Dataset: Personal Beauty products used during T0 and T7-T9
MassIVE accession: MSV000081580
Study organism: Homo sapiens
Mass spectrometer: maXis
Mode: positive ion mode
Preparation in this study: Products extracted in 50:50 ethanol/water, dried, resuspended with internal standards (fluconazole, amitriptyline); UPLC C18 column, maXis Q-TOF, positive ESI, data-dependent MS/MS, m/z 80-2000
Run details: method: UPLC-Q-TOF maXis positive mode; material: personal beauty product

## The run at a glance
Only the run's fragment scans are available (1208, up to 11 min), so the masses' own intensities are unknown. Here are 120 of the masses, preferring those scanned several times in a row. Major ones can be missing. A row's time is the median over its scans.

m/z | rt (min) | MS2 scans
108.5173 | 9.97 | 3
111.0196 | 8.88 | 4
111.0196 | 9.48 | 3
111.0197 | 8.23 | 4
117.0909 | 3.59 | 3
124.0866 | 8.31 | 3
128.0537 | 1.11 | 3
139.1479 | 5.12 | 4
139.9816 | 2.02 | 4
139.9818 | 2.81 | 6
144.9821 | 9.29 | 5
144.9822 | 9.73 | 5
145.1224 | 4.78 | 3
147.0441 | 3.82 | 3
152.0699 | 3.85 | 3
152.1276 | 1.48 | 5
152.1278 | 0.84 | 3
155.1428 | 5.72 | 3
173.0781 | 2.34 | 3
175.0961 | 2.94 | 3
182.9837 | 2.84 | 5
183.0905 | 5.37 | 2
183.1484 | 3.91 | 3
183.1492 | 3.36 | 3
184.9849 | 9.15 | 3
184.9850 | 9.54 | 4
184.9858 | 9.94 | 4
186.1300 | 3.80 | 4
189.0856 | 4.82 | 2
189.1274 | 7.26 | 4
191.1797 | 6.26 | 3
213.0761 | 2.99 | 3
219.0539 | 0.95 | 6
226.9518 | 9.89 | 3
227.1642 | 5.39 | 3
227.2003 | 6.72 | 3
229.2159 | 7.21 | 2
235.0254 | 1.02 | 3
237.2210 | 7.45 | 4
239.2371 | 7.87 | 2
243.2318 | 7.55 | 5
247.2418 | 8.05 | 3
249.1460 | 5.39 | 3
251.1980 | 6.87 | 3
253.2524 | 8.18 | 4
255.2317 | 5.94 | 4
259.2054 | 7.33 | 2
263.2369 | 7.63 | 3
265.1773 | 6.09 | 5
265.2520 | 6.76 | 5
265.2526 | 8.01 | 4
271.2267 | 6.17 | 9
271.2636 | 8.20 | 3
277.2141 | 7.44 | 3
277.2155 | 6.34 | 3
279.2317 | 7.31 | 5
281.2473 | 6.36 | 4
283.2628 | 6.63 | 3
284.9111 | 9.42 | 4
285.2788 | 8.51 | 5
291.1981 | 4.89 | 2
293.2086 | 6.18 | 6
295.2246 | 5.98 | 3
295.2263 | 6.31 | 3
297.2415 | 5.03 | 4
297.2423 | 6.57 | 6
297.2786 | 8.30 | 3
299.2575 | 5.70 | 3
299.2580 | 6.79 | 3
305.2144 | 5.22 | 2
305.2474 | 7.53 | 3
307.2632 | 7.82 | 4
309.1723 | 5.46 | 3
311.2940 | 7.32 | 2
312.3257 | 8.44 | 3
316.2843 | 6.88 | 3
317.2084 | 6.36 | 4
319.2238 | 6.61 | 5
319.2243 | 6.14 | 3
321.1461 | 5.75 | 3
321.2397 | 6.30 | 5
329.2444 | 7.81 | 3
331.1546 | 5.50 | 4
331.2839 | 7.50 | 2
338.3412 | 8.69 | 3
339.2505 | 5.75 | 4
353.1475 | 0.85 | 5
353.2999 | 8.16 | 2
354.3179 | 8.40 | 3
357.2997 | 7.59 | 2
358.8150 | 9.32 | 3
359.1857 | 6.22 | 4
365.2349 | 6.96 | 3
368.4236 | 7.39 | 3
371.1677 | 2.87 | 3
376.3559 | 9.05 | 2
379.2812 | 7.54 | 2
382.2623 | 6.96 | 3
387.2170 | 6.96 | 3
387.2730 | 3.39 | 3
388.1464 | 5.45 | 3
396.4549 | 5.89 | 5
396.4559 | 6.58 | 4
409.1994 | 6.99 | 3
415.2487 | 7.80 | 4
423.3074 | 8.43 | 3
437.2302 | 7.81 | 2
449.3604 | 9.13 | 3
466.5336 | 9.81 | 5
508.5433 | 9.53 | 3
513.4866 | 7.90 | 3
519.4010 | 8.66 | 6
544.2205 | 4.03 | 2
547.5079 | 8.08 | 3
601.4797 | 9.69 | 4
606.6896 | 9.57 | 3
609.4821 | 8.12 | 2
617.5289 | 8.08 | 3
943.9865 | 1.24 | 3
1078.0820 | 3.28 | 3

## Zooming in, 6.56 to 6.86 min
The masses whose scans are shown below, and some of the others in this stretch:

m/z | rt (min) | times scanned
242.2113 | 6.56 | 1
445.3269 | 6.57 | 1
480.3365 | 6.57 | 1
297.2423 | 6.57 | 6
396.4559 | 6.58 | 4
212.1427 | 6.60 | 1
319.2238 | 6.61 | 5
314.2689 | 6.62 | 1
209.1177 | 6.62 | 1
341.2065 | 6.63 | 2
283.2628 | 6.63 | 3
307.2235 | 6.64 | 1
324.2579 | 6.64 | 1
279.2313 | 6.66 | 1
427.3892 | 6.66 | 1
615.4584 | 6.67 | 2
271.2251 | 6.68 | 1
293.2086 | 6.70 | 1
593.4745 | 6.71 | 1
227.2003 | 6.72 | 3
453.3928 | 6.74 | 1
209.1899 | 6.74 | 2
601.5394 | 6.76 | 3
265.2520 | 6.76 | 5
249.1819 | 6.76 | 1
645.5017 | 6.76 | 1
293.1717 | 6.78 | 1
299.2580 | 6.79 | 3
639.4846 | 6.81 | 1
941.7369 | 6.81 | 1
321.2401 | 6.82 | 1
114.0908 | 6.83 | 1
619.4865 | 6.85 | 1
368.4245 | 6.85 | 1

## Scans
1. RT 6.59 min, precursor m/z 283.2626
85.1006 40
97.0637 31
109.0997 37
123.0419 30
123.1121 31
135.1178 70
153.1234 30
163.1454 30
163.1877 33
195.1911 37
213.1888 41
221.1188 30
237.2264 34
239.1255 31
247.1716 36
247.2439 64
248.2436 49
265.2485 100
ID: Ion formula C18H35O2+; adduct and structure open. Much of the strong signal is not assigned to this ion.

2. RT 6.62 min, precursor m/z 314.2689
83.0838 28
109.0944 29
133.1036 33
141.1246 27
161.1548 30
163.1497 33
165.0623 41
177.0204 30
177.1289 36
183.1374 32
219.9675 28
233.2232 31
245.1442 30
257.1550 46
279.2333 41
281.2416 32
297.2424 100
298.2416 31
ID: Ion formula probably C18H36NO3+. Much of the strong signal is not assigned to this ion.

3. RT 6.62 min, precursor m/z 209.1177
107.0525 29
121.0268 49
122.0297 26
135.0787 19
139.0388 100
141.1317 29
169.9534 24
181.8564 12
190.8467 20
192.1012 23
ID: C12H17O3+; most likely C12H16O3 as [M+H]+. No structure assigned. Much of the strong signal is not assigned to this ion.

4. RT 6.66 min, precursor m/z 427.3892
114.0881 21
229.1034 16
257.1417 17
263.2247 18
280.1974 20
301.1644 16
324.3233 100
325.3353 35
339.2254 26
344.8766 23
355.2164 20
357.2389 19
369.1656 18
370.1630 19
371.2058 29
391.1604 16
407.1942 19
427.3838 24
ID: Ion formula C25H51N2O3+; adduct and structure open. This scan alone may not settle the call. Much of the strong signal is not assigned to this ion.

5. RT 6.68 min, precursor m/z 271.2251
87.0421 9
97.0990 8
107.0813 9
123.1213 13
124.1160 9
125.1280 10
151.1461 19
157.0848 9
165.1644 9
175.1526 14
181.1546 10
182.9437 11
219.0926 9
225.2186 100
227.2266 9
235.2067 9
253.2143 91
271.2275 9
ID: Ion formula C16H31O3+; adduct and structure open. This scan alone may not settle the call.

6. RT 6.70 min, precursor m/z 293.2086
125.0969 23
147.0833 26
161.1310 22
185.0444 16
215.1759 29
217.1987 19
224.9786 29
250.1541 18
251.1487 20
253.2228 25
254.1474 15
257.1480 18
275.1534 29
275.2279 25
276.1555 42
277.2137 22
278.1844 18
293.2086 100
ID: Ion formula C16H30NaO3+; adduct and structure open. This ion alone may not settle the call. Much of the strong signal is not assigned to this ion.

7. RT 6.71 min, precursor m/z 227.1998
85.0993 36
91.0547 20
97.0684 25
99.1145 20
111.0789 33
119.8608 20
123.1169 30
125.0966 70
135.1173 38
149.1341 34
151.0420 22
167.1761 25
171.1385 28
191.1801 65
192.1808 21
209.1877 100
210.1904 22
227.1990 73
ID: Ion formula C14H27O2+; adduct and structure open. This scan alone may not settle the call. Much of the strong signal is not assigned to this ion.

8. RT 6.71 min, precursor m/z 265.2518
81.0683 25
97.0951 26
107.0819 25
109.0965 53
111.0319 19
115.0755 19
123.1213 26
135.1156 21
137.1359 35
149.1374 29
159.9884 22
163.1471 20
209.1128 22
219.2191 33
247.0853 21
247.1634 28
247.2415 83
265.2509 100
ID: Ion formula probably C18H33O+. Much of the strong signal is not assigned to this ion.

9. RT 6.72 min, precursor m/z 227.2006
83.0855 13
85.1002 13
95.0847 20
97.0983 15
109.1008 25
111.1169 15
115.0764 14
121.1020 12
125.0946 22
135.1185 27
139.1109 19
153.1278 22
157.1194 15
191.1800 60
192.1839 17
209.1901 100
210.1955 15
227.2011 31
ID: C14H27O2+; most likely C14H26O2 as [M+H]+. No structure assigned.
Fragment ions:
  83.0855 = C6H11+
  85.1002 = C6H13+
  95.0847 = C7H11+
  109.1008 = C8H13+
  111.1169 = C8H15+
  115.0764 = C6H11O2+
  121.1020 = C9H13+
  125.0946 = C8H13O+
  139.1109 = C9H15O+ (loss of C5H12O)
  153.1278 = C10H17O+ (loss of C4H10O)
  191.1800 = C14H23+ (loss of 2 H2O)
  209.1901 = C14H25O+ (loss of H2O)
  227.2011 = precursor

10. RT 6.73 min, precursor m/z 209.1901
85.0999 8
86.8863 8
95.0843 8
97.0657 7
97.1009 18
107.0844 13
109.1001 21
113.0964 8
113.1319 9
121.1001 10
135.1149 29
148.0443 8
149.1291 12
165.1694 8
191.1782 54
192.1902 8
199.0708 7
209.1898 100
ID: Comes out with scan 9, and together they fit one molecule, C14H26O2, as [M+H]+ there and [M+H-H2O]+ here. That would make the ion C14H25O+.

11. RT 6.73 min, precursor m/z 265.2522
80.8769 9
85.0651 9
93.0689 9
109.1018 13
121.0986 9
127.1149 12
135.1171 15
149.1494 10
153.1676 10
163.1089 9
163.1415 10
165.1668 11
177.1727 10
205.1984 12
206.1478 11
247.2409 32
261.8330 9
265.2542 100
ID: Ion formula C18H33O+; adduct and structure open.

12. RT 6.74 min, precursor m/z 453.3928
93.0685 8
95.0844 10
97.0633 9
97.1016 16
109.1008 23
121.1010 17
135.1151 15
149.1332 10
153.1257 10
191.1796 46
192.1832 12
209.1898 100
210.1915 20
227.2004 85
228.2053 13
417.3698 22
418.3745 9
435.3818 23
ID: Comes out with scan 9, and together they fit one molecule, C14H26O2, as [M+H]+ there and [2M+H]+ here. So this ion is probably C28H53O4+.
Fragment ions:
  93.0685 = C7H9+
  95.0844 = C7H11+
  97.0633 = C6H9O+
  97.1016 = C7H13+
  109.1008 = C8H13+
  121.1010 = C9H13+
  149.1332 = C11H17+
  191.1796 = C14H23+
  209.1898 = C14H25O+
  227.2004 = C14H27O2+
  417.3698 = C28H49O2+ (loss of 2 H2O)
  435.3818 = C28H51O3+ (loss of H2O)

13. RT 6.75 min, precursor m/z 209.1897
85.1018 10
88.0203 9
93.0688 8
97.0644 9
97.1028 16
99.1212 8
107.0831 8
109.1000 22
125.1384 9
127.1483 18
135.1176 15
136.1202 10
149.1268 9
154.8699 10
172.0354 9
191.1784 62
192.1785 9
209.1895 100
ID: Appears at about the same time as scan 9, and together they fit one molecule, C14H26O2, as [M+H]+ there and [M+H-H2O]+ here. The ion is then C14H25O+.
Fragment ions:
  85.1018 = C6H13+
  93.0688 = C7H9+
  97.0644 = C6H9O+
  109.1000 = C8H13+
  127.1483 = C9H19+ (loss of C5H6O)
  135.1176 = C10H15+ (loss of C4H10O)
  191.1784 = C14H23+ (loss of H2O)
  209.1895 = precursor

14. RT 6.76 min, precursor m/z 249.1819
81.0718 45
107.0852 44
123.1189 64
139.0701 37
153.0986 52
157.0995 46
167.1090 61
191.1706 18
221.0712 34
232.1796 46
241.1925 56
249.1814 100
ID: Appears at about the same time as scan 9, and the two masses fit one molecule, C14H26O2, as [M+H]+ there and [M+Na]+ here. So this ion is probably C14H26NaO2+.

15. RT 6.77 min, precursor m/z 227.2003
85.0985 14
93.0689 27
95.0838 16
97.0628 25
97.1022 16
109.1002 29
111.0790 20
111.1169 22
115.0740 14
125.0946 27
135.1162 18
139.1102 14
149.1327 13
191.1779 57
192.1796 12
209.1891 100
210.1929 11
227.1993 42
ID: C14H27O2+; most likely C14H26O2 as [M+H]+. No structure assigned.
Fragment ions:
  93.0689 = C7H9+
  97.1022 = C7H13+
  109.1002 = C8H13+
  111.0790 = C7H11O+
  111.1169 = C8H15+
  115.0740 = C6H11O2+
  125.0946 = C8H13O+
  139.1102 = C9H15O+ (loss of C5H12O)
  149.1327 = C11H17+
  191.1779 = C14H23+ (loss of 2 H2O)
  209.1891 = C14H25O+ (loss of H2O)
  227.1993 = precursor

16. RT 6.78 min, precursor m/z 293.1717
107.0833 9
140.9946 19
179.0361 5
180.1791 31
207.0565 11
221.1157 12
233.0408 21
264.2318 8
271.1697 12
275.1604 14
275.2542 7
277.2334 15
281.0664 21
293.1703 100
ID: Ion formula probably C15H26NaO4+. This ion alone may not settle the call.

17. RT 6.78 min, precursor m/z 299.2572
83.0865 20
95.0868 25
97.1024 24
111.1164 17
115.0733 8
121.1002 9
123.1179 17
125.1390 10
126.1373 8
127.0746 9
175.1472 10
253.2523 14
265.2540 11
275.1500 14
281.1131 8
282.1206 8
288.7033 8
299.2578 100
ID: Ion formula probably C18H35O3+.
Fragment ions:
  83.0865 = C6H11+
  95.0868 = C7H11+
  97.1024 = C7H13+
  111.1164 = C8H15+
  121.1002 = C9H13+
  123.1179 = C9H15+
  127.0746 = C7H11O2+
  253.2523 = C17H33O+ (loss of CH2O2)
  299.2578 = precursor

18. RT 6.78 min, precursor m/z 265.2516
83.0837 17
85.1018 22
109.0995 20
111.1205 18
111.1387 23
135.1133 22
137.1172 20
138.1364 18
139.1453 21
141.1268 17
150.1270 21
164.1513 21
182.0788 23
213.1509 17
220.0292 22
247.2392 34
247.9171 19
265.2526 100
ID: Ion formula probably C18H33O+. Much of the strong signal is not assigned to this ion.

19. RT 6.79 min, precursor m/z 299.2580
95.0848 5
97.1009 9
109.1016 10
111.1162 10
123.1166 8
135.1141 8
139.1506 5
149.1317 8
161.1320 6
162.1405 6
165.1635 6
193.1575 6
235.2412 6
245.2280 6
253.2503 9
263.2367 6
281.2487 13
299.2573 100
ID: Ion formula C18H35O3+; adduct and structure open.
Fragment ions:
  95.0848 = C7H11+
  97.1009 = C7H13+
  109.1016 = C8H13+
  111.1162 = C8H15+
  123.1166 = C9H15+
  149.1317 = C11H17+
  161.1320 = C12H17+
  165.1635 = C12H21+
  235.2412 = C17H31+ (loss of CH2O2 + H2O)
  245.2280 = C18H29+ (loss of 3 H2O)
  253.2503 = C17H33O+ (loss of CH2O2)
  263.2367 = C18H31O+ (loss of 2 H2O)
  281.2487 = C18H33O2+ (loss of H2O)
  299.2573 = precursor

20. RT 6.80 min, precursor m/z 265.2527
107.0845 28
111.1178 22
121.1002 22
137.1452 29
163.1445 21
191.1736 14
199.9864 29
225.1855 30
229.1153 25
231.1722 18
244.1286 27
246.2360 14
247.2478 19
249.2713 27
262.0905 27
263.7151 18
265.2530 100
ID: Ion formula C18H33O+; adduct and structure open. This scan alone may not settle the call. Much of the strong signal is not assigned to this ion.

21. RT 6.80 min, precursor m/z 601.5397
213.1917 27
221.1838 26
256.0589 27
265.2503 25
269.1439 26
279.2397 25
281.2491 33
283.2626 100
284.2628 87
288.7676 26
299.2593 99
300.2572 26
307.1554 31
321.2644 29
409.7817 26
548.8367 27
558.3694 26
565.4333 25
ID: Ion formula probably C36H73O6+. Much of the strong signal is not assigned to this ion.

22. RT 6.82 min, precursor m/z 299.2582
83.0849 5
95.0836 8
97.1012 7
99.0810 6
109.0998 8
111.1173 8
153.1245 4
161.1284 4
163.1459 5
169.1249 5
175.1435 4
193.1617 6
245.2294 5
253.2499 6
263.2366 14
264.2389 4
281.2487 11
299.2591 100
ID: Ion formula C18H35O3+; adduct and structure open.

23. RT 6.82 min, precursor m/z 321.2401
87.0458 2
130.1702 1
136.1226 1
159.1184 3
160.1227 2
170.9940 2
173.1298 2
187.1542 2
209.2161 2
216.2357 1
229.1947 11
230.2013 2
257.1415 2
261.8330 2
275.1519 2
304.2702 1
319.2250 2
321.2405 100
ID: Ion formula C18H34NaO3+; adduct and structure open. This ion alone may not settle the call.

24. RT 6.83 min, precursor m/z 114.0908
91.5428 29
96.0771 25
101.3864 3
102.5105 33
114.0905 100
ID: Ion formula probably C6H12NO+. This scan alone may not settle the call.

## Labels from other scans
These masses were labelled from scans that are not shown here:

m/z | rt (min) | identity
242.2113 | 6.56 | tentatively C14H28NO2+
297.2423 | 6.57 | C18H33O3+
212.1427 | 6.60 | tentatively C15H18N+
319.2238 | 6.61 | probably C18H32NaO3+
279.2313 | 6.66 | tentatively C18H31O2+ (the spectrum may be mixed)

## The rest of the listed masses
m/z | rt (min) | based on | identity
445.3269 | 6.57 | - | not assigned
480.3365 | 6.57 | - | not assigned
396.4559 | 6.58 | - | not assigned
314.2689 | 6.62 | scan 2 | tentatively C18H36NO3+ (the spectrum may be mixed)
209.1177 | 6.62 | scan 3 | probably C12H16O3 [M+H]+ (the spectrum may be mixed)
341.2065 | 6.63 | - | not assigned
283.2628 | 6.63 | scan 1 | probably C18H35O2+ (the spectrum may be mixed)
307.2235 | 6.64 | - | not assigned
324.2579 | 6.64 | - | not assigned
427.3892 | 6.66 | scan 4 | probably C25H51N2O3+ (the spectrum may be mixed)
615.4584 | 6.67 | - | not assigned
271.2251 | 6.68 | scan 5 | probably C16H31O3+
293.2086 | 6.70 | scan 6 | probably C16H30NaO3+ (the spectrum may be mixed)
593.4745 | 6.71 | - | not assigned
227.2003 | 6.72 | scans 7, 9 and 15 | probably C14H26O2 [M+H]+
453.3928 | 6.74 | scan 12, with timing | probably [2M+H]+ of the molecule that gives 227.2003 (C14H26O2)
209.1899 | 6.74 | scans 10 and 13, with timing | probably [M+H-H2O]+ of the molecule that gives 227.2003 (C14H26O2)
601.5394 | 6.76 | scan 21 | tentatively C36H73O6+ (the spectrum may be mixed)
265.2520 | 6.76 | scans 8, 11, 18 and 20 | tentatively C18H33O+ (the spectrum may be mixed)
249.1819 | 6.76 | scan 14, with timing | probably [M+Na]+ of the molecule that gives 227.2003 (C14H26O2)
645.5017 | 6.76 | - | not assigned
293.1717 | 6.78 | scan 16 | tentatively C15H26NaO4+
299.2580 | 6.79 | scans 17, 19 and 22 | tentatively C18H35O3+
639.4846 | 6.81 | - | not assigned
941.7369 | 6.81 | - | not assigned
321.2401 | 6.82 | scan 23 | probably C18H34NaO3+
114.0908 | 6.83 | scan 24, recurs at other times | tentatively C6H12NO+ (perhaps background, or a peak's tail)
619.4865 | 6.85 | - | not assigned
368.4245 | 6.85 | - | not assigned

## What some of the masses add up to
- At 6.72 min, 4 masses probably come from one molecule, C14H26O2: 227.2003 [M+H]+, 249.1819 [M+Na]+, 209.1899 [M+H-H2O]+ and 453.3928 [2M+H]+.